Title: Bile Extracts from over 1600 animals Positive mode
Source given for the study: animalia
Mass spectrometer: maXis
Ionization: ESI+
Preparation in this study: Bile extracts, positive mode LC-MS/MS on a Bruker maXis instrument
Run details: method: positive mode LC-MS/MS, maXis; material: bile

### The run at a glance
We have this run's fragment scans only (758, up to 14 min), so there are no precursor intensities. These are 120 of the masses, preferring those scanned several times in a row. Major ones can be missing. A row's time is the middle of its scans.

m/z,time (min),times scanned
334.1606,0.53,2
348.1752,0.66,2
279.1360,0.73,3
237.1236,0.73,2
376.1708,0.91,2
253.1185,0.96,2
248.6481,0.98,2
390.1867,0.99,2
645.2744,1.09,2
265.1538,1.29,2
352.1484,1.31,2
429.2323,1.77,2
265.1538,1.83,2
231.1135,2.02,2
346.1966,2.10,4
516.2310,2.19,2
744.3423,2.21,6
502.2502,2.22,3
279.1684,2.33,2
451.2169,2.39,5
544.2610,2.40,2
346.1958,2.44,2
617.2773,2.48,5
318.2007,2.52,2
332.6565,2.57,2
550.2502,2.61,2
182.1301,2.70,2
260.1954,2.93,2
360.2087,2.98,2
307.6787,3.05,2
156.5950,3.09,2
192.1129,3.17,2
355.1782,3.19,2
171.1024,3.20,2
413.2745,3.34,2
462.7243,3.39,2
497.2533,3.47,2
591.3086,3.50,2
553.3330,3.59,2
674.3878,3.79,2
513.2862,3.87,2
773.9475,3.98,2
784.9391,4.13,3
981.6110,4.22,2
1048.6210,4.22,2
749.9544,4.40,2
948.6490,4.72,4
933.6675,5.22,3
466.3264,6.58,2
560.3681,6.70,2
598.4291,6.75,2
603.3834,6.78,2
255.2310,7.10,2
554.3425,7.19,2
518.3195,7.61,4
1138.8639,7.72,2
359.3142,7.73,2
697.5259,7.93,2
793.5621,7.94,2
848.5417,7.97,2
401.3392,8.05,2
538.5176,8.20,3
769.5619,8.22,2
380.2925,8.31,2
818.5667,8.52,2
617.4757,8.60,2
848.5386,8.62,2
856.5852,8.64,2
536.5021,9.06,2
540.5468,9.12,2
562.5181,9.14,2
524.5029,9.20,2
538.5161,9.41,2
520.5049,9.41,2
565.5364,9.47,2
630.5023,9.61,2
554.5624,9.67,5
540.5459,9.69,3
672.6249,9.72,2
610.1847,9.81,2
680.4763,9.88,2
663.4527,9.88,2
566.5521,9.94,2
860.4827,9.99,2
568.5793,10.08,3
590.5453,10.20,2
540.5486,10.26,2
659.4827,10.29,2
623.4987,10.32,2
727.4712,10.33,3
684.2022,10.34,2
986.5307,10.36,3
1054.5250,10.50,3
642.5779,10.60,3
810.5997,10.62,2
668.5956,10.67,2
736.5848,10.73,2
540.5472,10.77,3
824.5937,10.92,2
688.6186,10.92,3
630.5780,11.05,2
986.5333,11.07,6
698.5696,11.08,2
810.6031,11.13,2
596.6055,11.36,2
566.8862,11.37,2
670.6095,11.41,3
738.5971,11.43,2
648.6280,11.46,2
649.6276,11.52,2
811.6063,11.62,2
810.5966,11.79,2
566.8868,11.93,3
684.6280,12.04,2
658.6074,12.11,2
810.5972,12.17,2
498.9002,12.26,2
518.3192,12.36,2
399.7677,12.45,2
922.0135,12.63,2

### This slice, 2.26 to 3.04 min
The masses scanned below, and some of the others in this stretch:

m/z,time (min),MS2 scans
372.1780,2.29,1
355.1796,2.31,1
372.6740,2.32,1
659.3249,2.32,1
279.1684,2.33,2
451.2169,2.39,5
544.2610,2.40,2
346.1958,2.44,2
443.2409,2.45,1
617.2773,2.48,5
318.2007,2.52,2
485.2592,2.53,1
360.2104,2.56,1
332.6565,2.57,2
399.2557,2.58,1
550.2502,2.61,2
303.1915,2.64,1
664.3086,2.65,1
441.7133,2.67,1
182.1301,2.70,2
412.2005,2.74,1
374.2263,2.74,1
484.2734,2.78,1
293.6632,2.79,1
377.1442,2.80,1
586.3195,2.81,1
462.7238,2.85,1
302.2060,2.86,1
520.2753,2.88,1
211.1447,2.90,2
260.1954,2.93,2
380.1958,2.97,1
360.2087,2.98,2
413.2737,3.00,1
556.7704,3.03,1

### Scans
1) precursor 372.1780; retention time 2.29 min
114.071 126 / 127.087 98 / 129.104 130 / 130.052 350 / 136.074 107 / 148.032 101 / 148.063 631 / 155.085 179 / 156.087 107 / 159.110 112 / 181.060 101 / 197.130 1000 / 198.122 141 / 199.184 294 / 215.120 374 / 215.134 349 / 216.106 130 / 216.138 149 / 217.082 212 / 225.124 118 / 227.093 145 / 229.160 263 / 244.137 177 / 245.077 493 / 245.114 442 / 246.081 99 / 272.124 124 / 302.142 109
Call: Tentative composition C16H26N3O7+. This scan alone may not settle the call. Estimated probability 0.67.
Fragment ions:
127.087 C6H11N2O+
129.104 C6H13N2O+
136.074 C8H10NO+
155.085 C12H11+
181.060 C8H9N2O3+
197.130 C10H17N2O2+
198.122 C9H16N3O2+
215.120 C13H15N2O+
217.082 C8H13N2O5+
225.124 C11H17N2O3+
227.093 C11H15O5+
245.077 C9H13N2O6+
245.114 C10H17N2O5+
272.124 C11H18N3O5+

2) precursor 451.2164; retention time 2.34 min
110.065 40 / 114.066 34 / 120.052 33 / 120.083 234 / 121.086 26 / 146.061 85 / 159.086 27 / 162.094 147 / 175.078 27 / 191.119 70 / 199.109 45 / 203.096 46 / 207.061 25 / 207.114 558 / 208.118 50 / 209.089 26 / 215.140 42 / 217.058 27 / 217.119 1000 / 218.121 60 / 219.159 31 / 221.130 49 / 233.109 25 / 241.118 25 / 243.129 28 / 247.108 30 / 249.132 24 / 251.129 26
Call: Composition C21H31N4O7+; not identified further. Estimated probability 0.99. Likely class: Polypeptides.
Fragment ions:
146.061 C9H8NO+
191.119 C11H15N2O+
199.109 C9H15N2O3+
207.114 C11H15N2O2+
215.140 C10H19N2O3+
217.119 C9H17N2O4+

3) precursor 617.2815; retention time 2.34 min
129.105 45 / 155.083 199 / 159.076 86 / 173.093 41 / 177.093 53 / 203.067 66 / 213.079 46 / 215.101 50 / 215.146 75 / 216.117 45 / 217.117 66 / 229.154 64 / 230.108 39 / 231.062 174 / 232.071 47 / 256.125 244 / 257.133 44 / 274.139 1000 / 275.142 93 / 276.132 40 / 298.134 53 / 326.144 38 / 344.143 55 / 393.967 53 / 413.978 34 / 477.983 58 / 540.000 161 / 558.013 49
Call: Likely formula C25H40N6O12 ([M+H]+, ion C25H41N6O12+). Estimated probability 0.86. Likely class: Polypeptides. This scan alone may not settle the call.
Fragment ions:
155.083 C7H11N2O2+
159.076 C6H11N2O3+
173.093 C7H13N2O3+
177.093 C11H13O2+
213.079 C11H9N4O+
229.154 C11H21N2O3+
232.071 C11H10N3O3+
256.125 C6H18N5O6+

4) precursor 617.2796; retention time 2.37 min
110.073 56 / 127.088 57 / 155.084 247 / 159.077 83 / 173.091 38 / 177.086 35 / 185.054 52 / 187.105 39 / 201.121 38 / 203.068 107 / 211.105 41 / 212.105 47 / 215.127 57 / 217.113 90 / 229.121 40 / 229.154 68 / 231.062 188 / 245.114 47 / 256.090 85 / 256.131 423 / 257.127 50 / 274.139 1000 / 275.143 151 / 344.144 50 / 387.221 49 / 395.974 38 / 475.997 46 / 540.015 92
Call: Likely formula C25H40N6O12 ([M+H]+, ion C25H41N6O12+). Estimated probability 0.89. Likely class: Polypeptides.
Fragment ions:
127.088 C6H11N2O+
155.084 C12H11+
159.077 C6H11N2O3+
211.105 C5H15N4O5+
229.154 C11H21N2O3+

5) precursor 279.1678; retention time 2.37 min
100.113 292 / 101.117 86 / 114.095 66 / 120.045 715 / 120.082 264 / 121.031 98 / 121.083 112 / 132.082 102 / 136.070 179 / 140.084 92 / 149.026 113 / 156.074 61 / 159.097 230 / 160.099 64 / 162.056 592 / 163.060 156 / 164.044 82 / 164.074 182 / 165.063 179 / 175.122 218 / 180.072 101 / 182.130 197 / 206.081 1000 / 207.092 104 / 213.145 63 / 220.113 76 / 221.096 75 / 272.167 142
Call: Tentative composition C15H23N2O3+. Estimated probability 0.55.
Fragment ions:
100.113 C6H14N+
120.045 C7H6NO+
120.082 C8H10N+
132.082 C9H10N+
162.056 C9H8NO2+
175.122 C11H15N2+
206.081 C11H12NO3+
Chance of each structure for C15H22N2O3 [M+H]+:
CC(=O)Nc1ccc(C(=O)OCCNCC(C)C)cc1 (in silico): 0.10
2-(diethylamino)ethyl 4-acetamidobenzoate, CCN(CC)CCOC(=O)c1ccc(NC(C)=O)cc1: 0.07
something else: 0.83

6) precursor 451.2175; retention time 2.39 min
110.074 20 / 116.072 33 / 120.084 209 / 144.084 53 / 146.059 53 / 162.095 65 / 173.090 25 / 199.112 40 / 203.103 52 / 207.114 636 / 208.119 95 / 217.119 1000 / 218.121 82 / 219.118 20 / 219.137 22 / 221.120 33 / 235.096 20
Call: Composition C21H31N4O7+; not identified further. Estimated probability 0.99. Likely class: Polypeptides.
Fragment ions:
146.059 C9H8NO+
203.103 C8H15N2O4+
207.114 C11H15N2O2+
217.119 C9H17N2O4+

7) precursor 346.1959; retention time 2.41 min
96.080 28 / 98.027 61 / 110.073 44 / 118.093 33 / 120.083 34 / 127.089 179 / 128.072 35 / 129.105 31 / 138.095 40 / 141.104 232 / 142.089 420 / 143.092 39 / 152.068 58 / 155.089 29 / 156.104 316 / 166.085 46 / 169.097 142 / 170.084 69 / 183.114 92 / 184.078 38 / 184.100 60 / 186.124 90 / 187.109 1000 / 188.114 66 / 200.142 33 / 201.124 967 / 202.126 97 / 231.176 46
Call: Likely formula C15H27N3O6 ([M+H]+, ion C15H28N3O6+). Estimated probability 0.98.
Fragment ions:
127.089 C6H11N2O+
141.104 C7H13N2O+
152.068 C3H10N3O4+
156.104 C8H14NO2+
166.085 C9H12NO2+
169.097 C8H13N2O2+
183.114 C9H15N2O2+
186.124 C8H16N3O2+
187.109 C8H15N2O3+
201.124 C9H17N2O3+

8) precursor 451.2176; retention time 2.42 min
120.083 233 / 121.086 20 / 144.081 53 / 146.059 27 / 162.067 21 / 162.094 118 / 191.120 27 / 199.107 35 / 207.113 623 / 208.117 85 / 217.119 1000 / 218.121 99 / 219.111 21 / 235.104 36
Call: Composition C21H31N4O7+; not identified further. Estimated probability 0.99. Likely class: Polypeptides.
Fragment ions:
144.081 C10H10N+
207.113 C11H15N2O2+
217.119 C9H17N2O4+

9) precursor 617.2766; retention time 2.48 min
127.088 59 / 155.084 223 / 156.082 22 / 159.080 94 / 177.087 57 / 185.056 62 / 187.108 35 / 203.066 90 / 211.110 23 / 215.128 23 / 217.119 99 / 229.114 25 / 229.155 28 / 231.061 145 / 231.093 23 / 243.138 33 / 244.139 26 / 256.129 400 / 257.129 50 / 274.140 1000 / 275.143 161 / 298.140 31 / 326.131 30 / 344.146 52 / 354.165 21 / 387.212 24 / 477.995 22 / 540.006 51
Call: Likely formula C25H40N6O12 ([M+H]+, ion C25H41N6O12+). Estimated probability 0.91. Likely class: Polypeptides.
Fragment ions:
127.088 C6H11N2O+
155.084 C12H11+
159.080 C11H11O+
256.129 C11H18N3O4+
274.140 C11H20N3O5+

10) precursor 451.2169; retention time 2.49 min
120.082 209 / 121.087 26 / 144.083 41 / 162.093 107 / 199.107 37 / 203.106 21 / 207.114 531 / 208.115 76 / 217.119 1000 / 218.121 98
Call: Composition C21H31N4O7+; not identified further. Estimated probability 0.99. Likely class: Polypeptides.
Fragment ions:
120.082 C8H10N+
162.093 C10H12NO+
207.114 C11H15N2O2+
217.119 C9H17N2O4+

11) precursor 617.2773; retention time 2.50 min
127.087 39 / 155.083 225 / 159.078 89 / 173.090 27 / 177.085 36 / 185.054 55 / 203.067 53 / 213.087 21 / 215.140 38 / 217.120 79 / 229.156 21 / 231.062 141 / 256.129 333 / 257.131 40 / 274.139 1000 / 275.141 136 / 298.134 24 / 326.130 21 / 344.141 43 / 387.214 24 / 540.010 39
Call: Likely formula C25H40N6O12 ([M+H]+, ion C25H41N6O12+). Estimated probability 0.91. Likely class: Polypeptides.
Fragment ions:
155.083 C7H11N2O2+
159.078 C6H11N2O3+
256.129 C11H18N3O4+
344.141 C9H22N5O9+

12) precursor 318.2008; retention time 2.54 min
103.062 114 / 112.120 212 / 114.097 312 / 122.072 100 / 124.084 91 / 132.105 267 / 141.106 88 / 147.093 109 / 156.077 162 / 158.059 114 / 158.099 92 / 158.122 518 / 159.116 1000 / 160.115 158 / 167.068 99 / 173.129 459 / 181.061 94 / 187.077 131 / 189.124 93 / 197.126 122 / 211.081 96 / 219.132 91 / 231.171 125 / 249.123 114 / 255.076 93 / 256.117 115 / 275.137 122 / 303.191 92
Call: Tentative composition C14H28N3O5+. This scan alone may not settle the call. Estimated probability 0.67.
Fragment ions:
122.072 C6H8N3+
147.093 C9H11N2+
156.077 C6H10N3O2+
158.059 C10H8NO+
159.116 C12H15+
173.129 C8H17N2O2+
189.124 C8H17N2O3+
231.171 C11H23N2O3+

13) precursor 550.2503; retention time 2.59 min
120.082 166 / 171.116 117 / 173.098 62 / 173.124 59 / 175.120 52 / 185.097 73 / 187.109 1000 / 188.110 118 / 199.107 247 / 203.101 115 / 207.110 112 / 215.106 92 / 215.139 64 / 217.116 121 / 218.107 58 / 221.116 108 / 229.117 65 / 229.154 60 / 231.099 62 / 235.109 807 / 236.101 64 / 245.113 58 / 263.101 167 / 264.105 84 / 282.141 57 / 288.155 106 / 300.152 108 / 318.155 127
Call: Likely formula C25H35N5O9 ([M+H]+, ion C25H36N5O9+). Estimated probability 0.91. Likely class: Polypeptides. This scan alone may not settle the call.
Fragment ions:
120.082 C8H10N+
171.116 C13H15+
173.098 C12H13O+
175.120 C6H15N4O2+
185.097 C13H13O+
187.109 C8H15N2O3+
199.107 C9H15N2O3+
207.110 C6H15N4O4+
215.106 C14H15O2+
215.139 C10H19N2O3+
229.154 C11H21N2O3+
231.099 C9H15N2O5+
235.109 C12H15N2O3+
245.113 C10H17N2O5+
282.141 C8H20N5O6+
Chance of each structure for C25H35N5O9 [M+H]+:
CC(NC(=O)C1CCCN1C(=O)C(NC(=O)C(Cc1ccccc1)NC(=O)C(N)CC(=O)O)C(C)O)C(=O)O (in silico): 0.19
something else: 0.81

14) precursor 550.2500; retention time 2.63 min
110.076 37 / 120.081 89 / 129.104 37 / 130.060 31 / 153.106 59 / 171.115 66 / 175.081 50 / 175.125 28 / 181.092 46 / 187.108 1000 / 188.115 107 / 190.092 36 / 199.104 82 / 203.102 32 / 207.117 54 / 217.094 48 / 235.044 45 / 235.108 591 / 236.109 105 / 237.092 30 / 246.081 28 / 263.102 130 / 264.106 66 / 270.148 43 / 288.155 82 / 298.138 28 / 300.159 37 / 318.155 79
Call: Likely formula C25H35N5O9 ([M+H]+, ion C25H36N5O9+). Estimated probability 0.94. Likely class: Polypeptides.
Fragment ions:
120.081 C8H10N+
171.115 C8H15N2O2+
175.081 C5H11N4O3+
181.092 C4H13N4O4+
187.108 C8H15N2O3+
199.104 C4H15N4O5+
207.117 C16H15+
217.094 C7H13N4O4+
235.108 C12H15N2O3+
236.109 C16H14NO+
264.106 C10H18NO7+
Chance of each structure for C25H35N5O9 [M+H]+:
CC(NC(=O)C1CCCN1C(=O)C(NC(=O)C(Cc1ccccc1)NC(=O)C(N)CC(=O)O)C(C)O)C(=O)O (in silico): 0.21
something else: 0.79

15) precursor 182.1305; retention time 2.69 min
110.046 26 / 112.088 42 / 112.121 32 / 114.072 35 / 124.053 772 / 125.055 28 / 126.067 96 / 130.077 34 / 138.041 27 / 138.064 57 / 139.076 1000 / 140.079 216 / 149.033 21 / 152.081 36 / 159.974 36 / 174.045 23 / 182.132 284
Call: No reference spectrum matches. Ranked ion formulas (unconfirmed): C7H21NO2P+ 0.23.

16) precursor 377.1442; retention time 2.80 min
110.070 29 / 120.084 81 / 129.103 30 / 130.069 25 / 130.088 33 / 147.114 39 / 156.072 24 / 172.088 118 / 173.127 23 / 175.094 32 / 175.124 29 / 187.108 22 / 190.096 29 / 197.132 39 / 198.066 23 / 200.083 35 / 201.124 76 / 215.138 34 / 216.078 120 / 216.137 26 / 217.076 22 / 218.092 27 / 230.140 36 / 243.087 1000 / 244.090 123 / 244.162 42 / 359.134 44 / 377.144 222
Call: Riboflavin, Cc1cc2nc3c(=O)[nH]c(=O)nc-3n(CC(O)C(O)C(O)CO)c2cc1C; C17H20N4O6, [M+H]+. No standard was run. Estimated probability 0.90. Likely class: Pteridines and derivatives.
Fragment ions:
172.088 C10H10N3+
201.124 C9H17N2O3+
216.078 C11H10N3O2+
359.134 C17H19N4O5+
377.144 C17H21N4O6+ (precursor)
Chance of each structure for C17H20N4O6 [M+H]+:
Riboflavin, Cc1cc2nc3c(=O)[nH]c(=O)nc-3n(CC(O)C(O)C(O)CO)c2cc1C: 0.90
something else: 0.10

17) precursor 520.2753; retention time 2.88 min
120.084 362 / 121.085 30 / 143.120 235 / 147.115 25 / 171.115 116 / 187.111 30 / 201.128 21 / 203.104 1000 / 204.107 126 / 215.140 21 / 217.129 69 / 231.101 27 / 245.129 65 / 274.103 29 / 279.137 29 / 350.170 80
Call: Likely formula C25H37N5O7 ([M+H]+, ion C25H38N5O7+). Estimated probability 0.97. Likely class: Polypeptides.
Fragment ions:
171.115 C8H15N2O2+
203.104 C8H15N2O4+
217.129 C8H17N4O3+
245.129 C14H17N2O2+

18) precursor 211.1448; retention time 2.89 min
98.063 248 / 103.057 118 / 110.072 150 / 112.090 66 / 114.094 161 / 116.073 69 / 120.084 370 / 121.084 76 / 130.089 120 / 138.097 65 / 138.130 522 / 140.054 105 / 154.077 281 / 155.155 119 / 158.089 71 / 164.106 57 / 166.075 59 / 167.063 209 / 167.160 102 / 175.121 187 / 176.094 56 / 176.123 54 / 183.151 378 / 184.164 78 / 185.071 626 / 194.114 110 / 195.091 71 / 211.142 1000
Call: Tentative composition C11H19N2O2+. This scan alone may not settle the call. Much of the strong signal is not assigned to this ion.

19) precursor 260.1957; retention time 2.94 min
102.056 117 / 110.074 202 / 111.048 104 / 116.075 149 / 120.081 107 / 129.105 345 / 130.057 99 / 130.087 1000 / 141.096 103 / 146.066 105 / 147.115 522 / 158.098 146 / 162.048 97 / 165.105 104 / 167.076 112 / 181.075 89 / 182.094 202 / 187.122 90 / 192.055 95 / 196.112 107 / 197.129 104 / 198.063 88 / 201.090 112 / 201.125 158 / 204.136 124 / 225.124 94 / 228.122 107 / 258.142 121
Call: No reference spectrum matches. Formula: undetermined. Neutral losses: C4H8 to 204.136, C3H9N to 201.125. Fragments with one fitting formula: 102.056 C4H8NO2+.

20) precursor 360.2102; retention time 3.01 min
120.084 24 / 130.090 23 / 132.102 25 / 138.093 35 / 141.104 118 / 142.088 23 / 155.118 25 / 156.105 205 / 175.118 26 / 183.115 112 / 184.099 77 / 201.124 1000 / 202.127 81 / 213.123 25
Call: Likely formula C16H29N3O6 ([M+H]+, ion C16H30N3O6+). Estimated probability 0.96. Likely class: Polypeptides.
Fragment ions:
141.104 C7H13N2O+
183.115 C9H15N2O2+
184.099 C9H14NO3+
201.124 C9H17N2O3+
Chance of each structure for C16H29N3O6 [M+H]+:
Asp-Ile-Ile, CCC(C)C(NC(=O)C(NC(=O)C(N)CC(=O)O)C(C)CC)C(=O)O: 0.11
Asp-Leu-Ile, CCC(C)C(NC(=O)C(CC(C)C)NC(=O)C(N)CC(=O)O)C(=O)O: 0.08
Asp-Leu-Leu, CC(C)CC(NC(=O)C(CC(C)C)NC(=O)C(N)CC(=O)O)C(=O)O: 0.07
Asp-Ile-Leu, CCC(C)C(NC(=O)C(N)CC(=O)O)C(=O)NC(CC(C)C)C(=O)O: 0.07
something else: 0.67

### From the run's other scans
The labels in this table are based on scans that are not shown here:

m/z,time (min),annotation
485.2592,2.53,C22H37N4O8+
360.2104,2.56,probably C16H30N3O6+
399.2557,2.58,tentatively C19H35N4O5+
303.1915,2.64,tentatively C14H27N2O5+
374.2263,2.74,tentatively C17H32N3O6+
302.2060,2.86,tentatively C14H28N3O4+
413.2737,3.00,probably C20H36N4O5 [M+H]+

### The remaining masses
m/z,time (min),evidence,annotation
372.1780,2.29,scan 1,tentatively C16H26N3O7+
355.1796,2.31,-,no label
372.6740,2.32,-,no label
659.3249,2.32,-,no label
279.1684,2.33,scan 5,tentatively C15H23N2O3+
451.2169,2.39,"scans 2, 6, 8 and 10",C21H31N4O7+
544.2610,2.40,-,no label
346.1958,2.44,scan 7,probably C15H27N3O6 [M+H]+
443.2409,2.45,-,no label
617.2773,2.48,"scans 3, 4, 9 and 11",probably C25H40N6O12 [M+H]+
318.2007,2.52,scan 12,tentatively C14H28N3O5+
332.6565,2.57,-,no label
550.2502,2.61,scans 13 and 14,probably C25H35N5O9 [M+H]+
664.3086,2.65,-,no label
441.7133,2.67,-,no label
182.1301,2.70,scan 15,no label
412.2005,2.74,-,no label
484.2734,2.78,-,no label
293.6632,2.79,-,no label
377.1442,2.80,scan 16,"Riboflavin, C17H20N4O6 [M+H]+"
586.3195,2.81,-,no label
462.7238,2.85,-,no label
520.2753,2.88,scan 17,probably C25H37N5O7 [M+H]+
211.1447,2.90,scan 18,tentatively C11H19N2O2+ (the spectrum may be mixed)
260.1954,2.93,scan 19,no label
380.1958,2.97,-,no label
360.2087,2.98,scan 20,probably C16H29N3O6 [M+H]+
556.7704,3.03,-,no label